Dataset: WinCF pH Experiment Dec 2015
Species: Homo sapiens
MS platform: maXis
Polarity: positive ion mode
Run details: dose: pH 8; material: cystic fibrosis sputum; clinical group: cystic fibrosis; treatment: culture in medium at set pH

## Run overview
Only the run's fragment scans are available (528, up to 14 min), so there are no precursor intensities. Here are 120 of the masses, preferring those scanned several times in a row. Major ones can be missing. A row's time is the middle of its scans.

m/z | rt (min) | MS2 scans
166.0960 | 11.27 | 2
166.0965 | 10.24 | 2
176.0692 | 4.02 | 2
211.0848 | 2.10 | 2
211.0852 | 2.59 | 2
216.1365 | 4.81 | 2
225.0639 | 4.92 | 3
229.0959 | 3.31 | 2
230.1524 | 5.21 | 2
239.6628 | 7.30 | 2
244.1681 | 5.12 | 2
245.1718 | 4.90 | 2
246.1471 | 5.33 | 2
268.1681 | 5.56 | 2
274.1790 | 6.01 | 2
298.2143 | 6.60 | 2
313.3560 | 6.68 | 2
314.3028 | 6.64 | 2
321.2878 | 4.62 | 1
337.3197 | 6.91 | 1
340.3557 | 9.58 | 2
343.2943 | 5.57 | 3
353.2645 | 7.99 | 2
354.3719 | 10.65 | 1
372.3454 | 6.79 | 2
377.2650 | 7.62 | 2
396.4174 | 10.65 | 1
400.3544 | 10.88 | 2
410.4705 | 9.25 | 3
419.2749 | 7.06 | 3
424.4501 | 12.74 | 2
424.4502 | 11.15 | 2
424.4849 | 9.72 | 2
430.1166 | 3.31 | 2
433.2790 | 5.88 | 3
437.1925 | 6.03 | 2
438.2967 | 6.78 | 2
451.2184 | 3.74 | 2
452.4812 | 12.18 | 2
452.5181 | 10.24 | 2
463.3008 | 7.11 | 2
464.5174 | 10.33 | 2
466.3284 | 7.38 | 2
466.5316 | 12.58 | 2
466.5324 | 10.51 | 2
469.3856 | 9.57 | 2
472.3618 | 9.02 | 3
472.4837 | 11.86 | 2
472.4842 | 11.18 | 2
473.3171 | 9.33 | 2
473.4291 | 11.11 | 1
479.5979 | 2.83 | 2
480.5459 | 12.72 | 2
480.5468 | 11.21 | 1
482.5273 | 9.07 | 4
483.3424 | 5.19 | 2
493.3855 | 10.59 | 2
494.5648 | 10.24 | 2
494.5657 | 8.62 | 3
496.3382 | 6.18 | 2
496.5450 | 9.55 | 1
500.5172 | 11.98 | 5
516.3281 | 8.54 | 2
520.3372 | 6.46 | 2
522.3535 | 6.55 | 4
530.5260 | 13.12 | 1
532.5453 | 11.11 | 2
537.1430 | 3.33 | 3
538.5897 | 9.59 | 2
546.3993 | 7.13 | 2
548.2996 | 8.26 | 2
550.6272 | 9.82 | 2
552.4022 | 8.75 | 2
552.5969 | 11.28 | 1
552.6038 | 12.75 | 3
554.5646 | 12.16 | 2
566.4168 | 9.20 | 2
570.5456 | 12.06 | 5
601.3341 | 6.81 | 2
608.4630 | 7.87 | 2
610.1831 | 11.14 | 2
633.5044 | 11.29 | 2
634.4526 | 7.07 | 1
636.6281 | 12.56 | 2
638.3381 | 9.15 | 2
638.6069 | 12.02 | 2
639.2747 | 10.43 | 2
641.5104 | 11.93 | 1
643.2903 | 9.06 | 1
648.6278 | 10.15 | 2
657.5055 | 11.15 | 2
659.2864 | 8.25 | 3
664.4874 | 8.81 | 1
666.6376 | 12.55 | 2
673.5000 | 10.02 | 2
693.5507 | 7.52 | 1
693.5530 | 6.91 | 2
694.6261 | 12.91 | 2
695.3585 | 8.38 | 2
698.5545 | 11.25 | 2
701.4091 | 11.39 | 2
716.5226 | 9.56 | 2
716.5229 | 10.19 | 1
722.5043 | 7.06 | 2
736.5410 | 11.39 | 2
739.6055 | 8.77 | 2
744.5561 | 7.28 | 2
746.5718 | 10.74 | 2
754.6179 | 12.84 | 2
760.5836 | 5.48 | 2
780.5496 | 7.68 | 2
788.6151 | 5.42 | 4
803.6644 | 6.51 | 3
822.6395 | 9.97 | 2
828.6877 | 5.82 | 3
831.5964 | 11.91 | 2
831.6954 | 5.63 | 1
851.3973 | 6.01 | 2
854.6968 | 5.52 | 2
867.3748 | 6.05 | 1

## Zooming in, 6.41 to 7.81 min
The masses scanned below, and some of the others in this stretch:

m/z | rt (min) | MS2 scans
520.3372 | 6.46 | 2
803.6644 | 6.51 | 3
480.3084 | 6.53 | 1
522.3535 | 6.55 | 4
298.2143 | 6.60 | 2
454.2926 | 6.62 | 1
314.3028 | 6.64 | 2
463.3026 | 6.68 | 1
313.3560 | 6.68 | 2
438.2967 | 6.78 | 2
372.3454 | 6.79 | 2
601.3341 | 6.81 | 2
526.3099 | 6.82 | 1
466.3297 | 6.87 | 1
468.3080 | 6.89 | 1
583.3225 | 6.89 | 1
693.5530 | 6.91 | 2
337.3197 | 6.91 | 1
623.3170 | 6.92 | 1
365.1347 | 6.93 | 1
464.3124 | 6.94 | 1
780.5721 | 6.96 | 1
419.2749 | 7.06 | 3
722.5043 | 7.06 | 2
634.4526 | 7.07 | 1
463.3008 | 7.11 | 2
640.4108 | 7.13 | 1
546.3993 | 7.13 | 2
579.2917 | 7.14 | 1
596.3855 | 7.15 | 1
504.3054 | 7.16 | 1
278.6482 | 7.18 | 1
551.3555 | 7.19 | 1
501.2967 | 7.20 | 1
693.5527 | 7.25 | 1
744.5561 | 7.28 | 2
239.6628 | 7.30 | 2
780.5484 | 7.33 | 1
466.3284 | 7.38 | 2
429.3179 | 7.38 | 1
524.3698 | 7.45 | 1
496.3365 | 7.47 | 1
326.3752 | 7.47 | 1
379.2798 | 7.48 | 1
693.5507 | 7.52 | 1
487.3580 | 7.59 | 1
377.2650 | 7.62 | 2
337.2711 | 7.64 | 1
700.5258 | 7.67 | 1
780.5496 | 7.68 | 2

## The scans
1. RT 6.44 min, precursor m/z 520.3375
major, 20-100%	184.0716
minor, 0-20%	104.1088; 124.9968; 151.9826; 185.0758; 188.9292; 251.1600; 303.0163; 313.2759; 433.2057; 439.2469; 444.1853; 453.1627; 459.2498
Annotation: A weak lead: LPC 18:2, C26H50NO7P, [M+H]+.
Peaks: 184.0716 = C5H15NO4P+

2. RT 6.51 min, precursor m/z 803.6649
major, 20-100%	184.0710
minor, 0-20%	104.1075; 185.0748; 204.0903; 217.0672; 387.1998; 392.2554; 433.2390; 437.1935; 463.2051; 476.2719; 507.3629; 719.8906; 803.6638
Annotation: A weak lead: SM 40:1;O3, C45H91N2O7P, [M+H]+. A better scan would help confirm this.
Peaks: 104.1075 = C5H14NO+; 803.6638 = C45H92N2O7P+ precursor

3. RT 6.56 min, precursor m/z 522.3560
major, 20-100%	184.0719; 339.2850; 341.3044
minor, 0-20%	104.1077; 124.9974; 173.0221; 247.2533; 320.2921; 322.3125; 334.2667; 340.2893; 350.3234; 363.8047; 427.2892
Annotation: Tentative composition C26H53NO7P+. Class: Glycerophospholipids. A better scan would help confirm this.
Peaks: 104.1077 = C5H14NO+; 184.0719 = C5H15NO4P+; 320.2921 = C21H38NO+; 341.3044 = C21H41O3+

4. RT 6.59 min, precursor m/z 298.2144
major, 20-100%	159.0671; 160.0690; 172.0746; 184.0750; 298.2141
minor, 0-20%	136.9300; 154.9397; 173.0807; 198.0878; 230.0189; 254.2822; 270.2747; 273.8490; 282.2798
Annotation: C20H28NO+; most likely C20H27NO as [M+H]+. No structure assigned.
Candidates for C20H27NO [M+H]+, with the chance of each: 0.15 2-[(Z)-undec-4-enyl]-1H-quinolin-4-one, CCCCCCC=CCCCc1cc(=O)c2ccccc2[nH]1; 0.85 something else
Peaks: 159.0671 = C10H9NO+•; 172.0746 = C11H10NO+; 184.0750 = C12H10NO+; 298.2141 = C20H28NO+ precursor

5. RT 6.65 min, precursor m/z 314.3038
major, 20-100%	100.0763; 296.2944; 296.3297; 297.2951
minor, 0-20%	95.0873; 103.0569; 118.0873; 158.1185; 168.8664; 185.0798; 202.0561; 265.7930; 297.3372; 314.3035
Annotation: Ion formula C19H40NO2+; adduct and structure open. Some main peaks are unassigned, so the spectrum may be mixed.

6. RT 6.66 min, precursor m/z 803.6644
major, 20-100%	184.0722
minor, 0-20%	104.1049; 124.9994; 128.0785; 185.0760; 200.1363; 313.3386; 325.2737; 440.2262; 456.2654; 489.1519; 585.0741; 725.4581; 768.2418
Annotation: Tentative composition C45H92N2O7P+. A better scan would help confirm this.
Peaks: 124.9994 = C2H6O4P+; 184.0722 = C5H15NO4P+

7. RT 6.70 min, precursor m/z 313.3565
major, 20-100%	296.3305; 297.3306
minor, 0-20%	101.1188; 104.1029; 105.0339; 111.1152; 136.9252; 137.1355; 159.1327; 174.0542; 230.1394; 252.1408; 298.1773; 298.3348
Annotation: Tentative composition C20H45N2+. Class: Organonitrogen compounds.
Peaks: 296.3305 = C20H42N+ (NH3 lost)

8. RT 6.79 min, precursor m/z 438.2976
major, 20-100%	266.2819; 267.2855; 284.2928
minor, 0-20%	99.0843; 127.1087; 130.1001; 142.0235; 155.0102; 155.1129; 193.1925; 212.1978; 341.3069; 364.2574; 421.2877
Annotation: A weak lead: LPE O-16:1, C21H44NO6P, [M+H]+.
Peaks: 155.0102 = C3H8O5P+; 266.2819 = C18H36N+; 284.2928 = C18H38NO+; 364.2574 = C18H39NO4P+ (C3H6O2 lost)

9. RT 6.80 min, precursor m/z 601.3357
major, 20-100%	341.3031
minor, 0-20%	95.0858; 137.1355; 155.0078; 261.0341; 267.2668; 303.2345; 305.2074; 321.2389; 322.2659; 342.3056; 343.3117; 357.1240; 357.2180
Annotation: A weak lead: LPI 18:0, C27H53O12P, [M+H]+. A better scan would help confirm this.
Peaks: 95.0858 = C7H11+; 267.2668 = C18H35O+; 321.2389 = C20H33O3+; 341.3031 = C21H41O3+

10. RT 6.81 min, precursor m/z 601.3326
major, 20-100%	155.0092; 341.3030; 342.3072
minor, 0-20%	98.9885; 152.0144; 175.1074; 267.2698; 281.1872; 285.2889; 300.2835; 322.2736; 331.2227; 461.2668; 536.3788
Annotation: A weak lead: LPI 18:0, C27H53O12P, [M+H]+. A better scan would help confirm this.
Peaks: 155.0092 = C3H8O5P+; 341.3030 = C21H41O3+

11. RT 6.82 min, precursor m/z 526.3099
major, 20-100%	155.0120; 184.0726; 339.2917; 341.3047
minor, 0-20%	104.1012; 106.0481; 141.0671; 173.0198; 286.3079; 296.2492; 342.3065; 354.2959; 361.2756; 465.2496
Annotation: A weak lead: LPS 18:0, C24H48NO9P, [M+H]+.
Peaks: 141.0671 = C4H14O3P+; 173.0198 = C3H10O6P+; 184.0726 = C5H15NO4P+; 286.3079 = C18H40NO+; 341.3047 = C21H41O3+

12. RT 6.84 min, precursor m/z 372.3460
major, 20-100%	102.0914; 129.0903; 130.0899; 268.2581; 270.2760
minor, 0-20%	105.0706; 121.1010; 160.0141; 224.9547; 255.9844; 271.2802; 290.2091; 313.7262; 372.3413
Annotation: Tentative composition C22H46NO3+. Some main peaks are unassigned, so the spectrum may be mixed.

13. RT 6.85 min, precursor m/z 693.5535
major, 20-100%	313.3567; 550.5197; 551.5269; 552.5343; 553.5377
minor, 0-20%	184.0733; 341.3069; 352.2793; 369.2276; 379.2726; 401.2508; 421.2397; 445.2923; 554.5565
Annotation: Neutral losses: C2H8NO4P to 552.5343.

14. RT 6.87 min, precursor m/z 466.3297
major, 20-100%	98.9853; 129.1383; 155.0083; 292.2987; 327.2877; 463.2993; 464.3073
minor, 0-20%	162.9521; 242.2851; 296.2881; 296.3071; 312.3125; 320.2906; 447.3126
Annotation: By mass alone: 129.1383 C7H17N2+.

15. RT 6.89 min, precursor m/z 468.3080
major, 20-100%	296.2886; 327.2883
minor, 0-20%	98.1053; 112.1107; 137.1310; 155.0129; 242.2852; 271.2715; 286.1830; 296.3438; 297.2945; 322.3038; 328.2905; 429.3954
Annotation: Tentative composition C22H47NO7P+. Class: Glycerophospholipids.
Peaks: 112.1107 = C7H14N+; 137.1310 = C10H17+; 327.2883 = C20H39O3+

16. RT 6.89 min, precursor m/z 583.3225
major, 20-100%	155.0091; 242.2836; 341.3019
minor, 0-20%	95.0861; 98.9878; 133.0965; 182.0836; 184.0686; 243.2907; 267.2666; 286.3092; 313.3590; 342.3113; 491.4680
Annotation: Tentative composition C27H52O11P+. This ion alone may not settle the call.
Peaks: 95.0861 = C7H11+; 155.0091 = C3H8O5P+; 267.2666 = C18H35O+; 341.3019 = C21H41O3+

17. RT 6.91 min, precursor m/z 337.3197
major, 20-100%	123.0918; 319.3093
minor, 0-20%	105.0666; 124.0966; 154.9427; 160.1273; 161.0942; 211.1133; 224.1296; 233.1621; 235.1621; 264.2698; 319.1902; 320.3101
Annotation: C21H41N2O+; most likely C21H40N2O as [M+H]+. No structure assigned.
Peaks: 123.0918 = C7H11N2+; 319.3093 = C21H39N2+ (H2O lost)

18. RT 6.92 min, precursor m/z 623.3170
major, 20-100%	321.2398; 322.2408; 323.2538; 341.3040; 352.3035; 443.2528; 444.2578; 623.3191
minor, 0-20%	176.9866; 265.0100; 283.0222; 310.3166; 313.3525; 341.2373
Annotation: A weak lead: LPI 18:0, C27H53O12P, [M+Na]+. This ion alone may not settle the call.
Peaks: 323.2538 = C18H36NaO3+; 341.3040 = C21H41O3+; 443.2528 = C21H41NaO6P+; 623.3191 = C27H53NaO12P+ precursor

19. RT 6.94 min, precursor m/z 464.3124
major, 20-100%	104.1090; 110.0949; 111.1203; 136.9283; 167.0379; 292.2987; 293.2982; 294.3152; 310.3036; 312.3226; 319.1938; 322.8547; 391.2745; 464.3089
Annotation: Tentative composition C23H47NO6P+. A better scan would help confirm this.

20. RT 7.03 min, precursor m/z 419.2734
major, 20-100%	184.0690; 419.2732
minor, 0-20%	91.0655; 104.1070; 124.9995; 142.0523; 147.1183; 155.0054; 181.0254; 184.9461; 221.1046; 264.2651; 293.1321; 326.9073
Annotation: By mass alone: 104.1070 C5H14NO+. Often a marker: 104.1070 (choline); isomers are possible.

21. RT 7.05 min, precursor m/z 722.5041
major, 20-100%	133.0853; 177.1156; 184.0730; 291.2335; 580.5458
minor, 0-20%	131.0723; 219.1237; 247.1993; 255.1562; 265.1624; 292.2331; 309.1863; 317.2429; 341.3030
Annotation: Tentative composition C41H73NO7P+. A better scan would help confirm this.
Peaks: 131.0723 = C9H9N+•; 184.0730 = C5H15NO4P+; 219.1237 = C13H17NO2+•; 341.3030 = C21H41O3+; 580.5458 = C40H70NO+

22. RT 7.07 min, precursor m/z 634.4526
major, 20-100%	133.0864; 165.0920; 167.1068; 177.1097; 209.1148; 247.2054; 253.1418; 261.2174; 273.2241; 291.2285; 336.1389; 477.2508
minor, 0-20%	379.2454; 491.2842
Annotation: Ion formula C33H64NO10+; adduct and structure open. A better scan would help confirm this. Some main peaks are unassigned, so the spectrum may be mixed.

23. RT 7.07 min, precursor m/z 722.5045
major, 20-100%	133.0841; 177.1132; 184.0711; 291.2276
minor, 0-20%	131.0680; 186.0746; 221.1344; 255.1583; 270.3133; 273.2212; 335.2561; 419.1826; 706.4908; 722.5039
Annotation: Tentative composition C41H73NO7P+. A better scan would help confirm this.
Peaks: 255.1583 = C14H23O4+; 270.3133 = C18H40N+; 273.2212 = C19H29O+; 335.2561 = C21H35O3+; 722.5039 = C41H73NO7P+ precursor

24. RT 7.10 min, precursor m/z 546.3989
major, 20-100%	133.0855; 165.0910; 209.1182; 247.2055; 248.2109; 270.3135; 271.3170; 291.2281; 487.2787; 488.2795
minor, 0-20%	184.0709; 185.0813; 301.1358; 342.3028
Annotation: Tentative composition C29H56NO8+.

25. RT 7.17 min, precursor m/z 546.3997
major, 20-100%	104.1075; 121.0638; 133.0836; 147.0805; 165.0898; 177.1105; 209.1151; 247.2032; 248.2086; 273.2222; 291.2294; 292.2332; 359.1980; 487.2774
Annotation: Tentative composition C29H56NO8+. A better scan would help confirm this.
Peaks: 121.0638 = C8H9O+; 147.0805 = C10H11O+; 165.0898 = C10H13O2+; 209.1151 = C12H17O3+; 247.2032 = C17H27O+; 273.2222 = C19H29O+; 291.2294 = C19H31O2+

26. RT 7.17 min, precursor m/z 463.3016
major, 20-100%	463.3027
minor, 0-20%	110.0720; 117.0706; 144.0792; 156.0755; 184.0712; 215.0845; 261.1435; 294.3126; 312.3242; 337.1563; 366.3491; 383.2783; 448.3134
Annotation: By mass alone: 156.0755 C6H10N3O2+, 117.0706 C9H9+.

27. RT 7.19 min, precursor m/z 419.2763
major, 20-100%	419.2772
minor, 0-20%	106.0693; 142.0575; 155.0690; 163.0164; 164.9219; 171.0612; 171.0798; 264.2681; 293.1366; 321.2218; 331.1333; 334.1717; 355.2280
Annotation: Tentative composition C25H39O5+.

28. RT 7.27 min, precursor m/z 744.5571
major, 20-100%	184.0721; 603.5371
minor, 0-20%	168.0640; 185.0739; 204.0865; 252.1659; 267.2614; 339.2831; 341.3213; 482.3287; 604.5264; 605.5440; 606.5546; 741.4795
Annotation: Tentative composition C40H79N3O7P+. A better scan would help confirm this.
Peaks: 168.0640 = C8H10NO3+

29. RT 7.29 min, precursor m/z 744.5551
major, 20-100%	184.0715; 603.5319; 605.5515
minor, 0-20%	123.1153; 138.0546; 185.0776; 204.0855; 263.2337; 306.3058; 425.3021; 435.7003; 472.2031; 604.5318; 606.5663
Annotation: Tentative composition C41H79NO8P+. A better scan would help confirm this.
Peaks: 123.1153 = C9H15+; 138.0546 = C7H8NO2+; 184.0715 = C5H15NO4P+; 204.0855 = C8H14NO5+; 425.3021 = C21H46O6P+; 603.5319 = C39H71O4+; 605.5515 = C39H73O4+

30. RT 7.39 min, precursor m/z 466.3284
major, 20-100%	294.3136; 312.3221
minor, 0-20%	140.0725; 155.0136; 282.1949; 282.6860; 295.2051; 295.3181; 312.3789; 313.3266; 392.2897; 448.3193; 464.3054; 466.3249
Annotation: A weak lead: LPE O-18:1, C23H48NO6P, [M+H]+.
Peaks: 294.3136 = C20H40N+; 392.2897 = C20H43NO4P+ (C3H6O2 lost); 448.3193 = C23H47NO5P+ (H2O lost); 466.3249 = C23H49NO6P+ precursor

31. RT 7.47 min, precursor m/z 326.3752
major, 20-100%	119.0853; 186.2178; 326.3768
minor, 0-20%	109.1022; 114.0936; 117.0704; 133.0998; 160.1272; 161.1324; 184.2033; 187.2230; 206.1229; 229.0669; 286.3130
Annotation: Tentative composition C22H48N+.

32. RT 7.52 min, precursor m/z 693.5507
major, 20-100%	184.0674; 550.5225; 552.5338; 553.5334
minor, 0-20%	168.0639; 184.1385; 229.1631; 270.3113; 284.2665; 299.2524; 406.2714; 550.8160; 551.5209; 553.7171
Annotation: Neutral losses: C2H8NO4P to 552.5338.

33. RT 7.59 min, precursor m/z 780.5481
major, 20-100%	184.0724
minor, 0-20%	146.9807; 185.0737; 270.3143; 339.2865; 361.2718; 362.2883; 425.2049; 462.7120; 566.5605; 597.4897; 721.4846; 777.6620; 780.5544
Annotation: Likely the lipid PC 36:5 (C44H78NO8P, [M+H]+).
Peaks: 184.0724 = C5H15NO4P+; 270.3143 = C18H40N+; 339.2865 = C21H39O3+; 361.2718 = C23H37O3+; 362.2883 = C19H40NO5+; 425.2049 = C22H34O6P+; 780.5544 = C44H79NO8P+ precursor

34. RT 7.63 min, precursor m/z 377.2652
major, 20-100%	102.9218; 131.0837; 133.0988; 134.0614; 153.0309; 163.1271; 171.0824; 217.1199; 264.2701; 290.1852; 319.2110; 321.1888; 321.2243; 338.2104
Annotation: Tentative composition C23H37O4+. Some main peaks are unassigned, so the spectrum may be mixed.

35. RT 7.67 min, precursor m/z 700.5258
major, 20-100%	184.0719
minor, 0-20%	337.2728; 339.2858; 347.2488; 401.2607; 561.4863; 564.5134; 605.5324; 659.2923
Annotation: Tentative composition C39H75NO7P+. Class: Glycerophospholipids.
Peaks: 184.0719 = C5H15NO4P+; 337.2728 = C21H37O3+; 339.2858 = C21H39O3+; 561.4863 = C36H65O4+; 564.5134 = C32H71NO4P+

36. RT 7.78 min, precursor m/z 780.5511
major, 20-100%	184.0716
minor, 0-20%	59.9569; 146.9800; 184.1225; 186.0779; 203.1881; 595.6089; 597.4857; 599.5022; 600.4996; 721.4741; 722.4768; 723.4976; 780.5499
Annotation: Likely the lipid PC 36:5 (C44H78NO8P, [M+H]+).
Peaks: 184.0716 = C5H15NO4P+; 599.5022 = C39H67O4+; 600.4996 = C38H66NO4+; 721.4741 = C41H70O8P+ (C3H9N lost); 780.5499 = C44H79NO8P+ precursor

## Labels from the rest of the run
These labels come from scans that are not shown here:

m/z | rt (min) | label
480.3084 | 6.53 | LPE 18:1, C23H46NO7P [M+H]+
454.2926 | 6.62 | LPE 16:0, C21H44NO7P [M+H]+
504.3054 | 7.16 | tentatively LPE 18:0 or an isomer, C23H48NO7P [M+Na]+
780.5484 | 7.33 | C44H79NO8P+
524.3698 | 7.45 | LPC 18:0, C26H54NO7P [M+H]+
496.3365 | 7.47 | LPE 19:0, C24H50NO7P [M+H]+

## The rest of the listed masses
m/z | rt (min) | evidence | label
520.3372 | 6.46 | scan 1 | tentatively LPC 18:2, C26H50NO7P [M+H]+
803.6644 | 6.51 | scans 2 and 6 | tentatively SM 40:1;O3, C45H91N2O7P [M+H]+
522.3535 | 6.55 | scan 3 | tentatively C26H53NO7P+
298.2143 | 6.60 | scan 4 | probably C20H27NO [M+H]+
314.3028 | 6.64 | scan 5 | probably C19H40NO2+ (the spectrum may be mixed)
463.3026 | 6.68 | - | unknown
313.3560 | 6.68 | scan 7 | tentatively C20H45N2+
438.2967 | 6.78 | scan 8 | tentatively LPE O-16:1, C21H44NO6P [M+H]+
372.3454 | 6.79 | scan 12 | tentatively C22H46NO3+ (the spectrum may be mixed)
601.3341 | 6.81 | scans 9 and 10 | tentatively LPI 18:0, C27H53O12P [M+H]+
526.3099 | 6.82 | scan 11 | tentatively LPS 18:0, C24H48NO9P [M+H]+
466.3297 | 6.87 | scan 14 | unknown
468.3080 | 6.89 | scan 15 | tentatively C22H47NO7P+
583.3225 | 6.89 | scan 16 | tentatively C27H52O11P+
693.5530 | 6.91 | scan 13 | unknown
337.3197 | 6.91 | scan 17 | probably C21H40N2O [M+H]+
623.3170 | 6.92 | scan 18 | tentatively LPI 18:0, C27H53O12P [M+Na]+
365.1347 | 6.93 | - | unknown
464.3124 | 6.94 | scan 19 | tentatively C23H47NO6P+
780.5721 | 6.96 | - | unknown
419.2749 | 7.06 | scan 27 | tentatively C25H39O5+
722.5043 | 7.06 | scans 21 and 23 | tentatively C41H73NO7P+
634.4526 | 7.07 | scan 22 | probably C33H64NO10+ (the spectrum may be mixed)
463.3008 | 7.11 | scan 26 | unknown
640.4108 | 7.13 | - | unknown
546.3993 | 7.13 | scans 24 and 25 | tentatively C29H56NO8+
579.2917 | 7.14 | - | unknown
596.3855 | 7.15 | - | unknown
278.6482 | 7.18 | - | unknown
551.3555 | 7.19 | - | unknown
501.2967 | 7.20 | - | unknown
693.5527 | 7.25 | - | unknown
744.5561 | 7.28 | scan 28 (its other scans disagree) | tentatively C40H79N3O7P+
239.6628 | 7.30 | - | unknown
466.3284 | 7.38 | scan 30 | tentatively LPE O-18:1, C23H48NO6P [M+H]+
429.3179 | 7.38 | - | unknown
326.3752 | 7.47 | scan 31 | tentatively C22H48N+
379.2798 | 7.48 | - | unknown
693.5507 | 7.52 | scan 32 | unknown
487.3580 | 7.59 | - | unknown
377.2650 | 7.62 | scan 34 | tentatively C23H37O4+ (the spectrum may be mixed)
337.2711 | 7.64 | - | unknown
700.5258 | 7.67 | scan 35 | tentatively C39H75NO7P+
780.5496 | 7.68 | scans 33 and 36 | likely PC 36:5, C44H78NO8P [M+H]+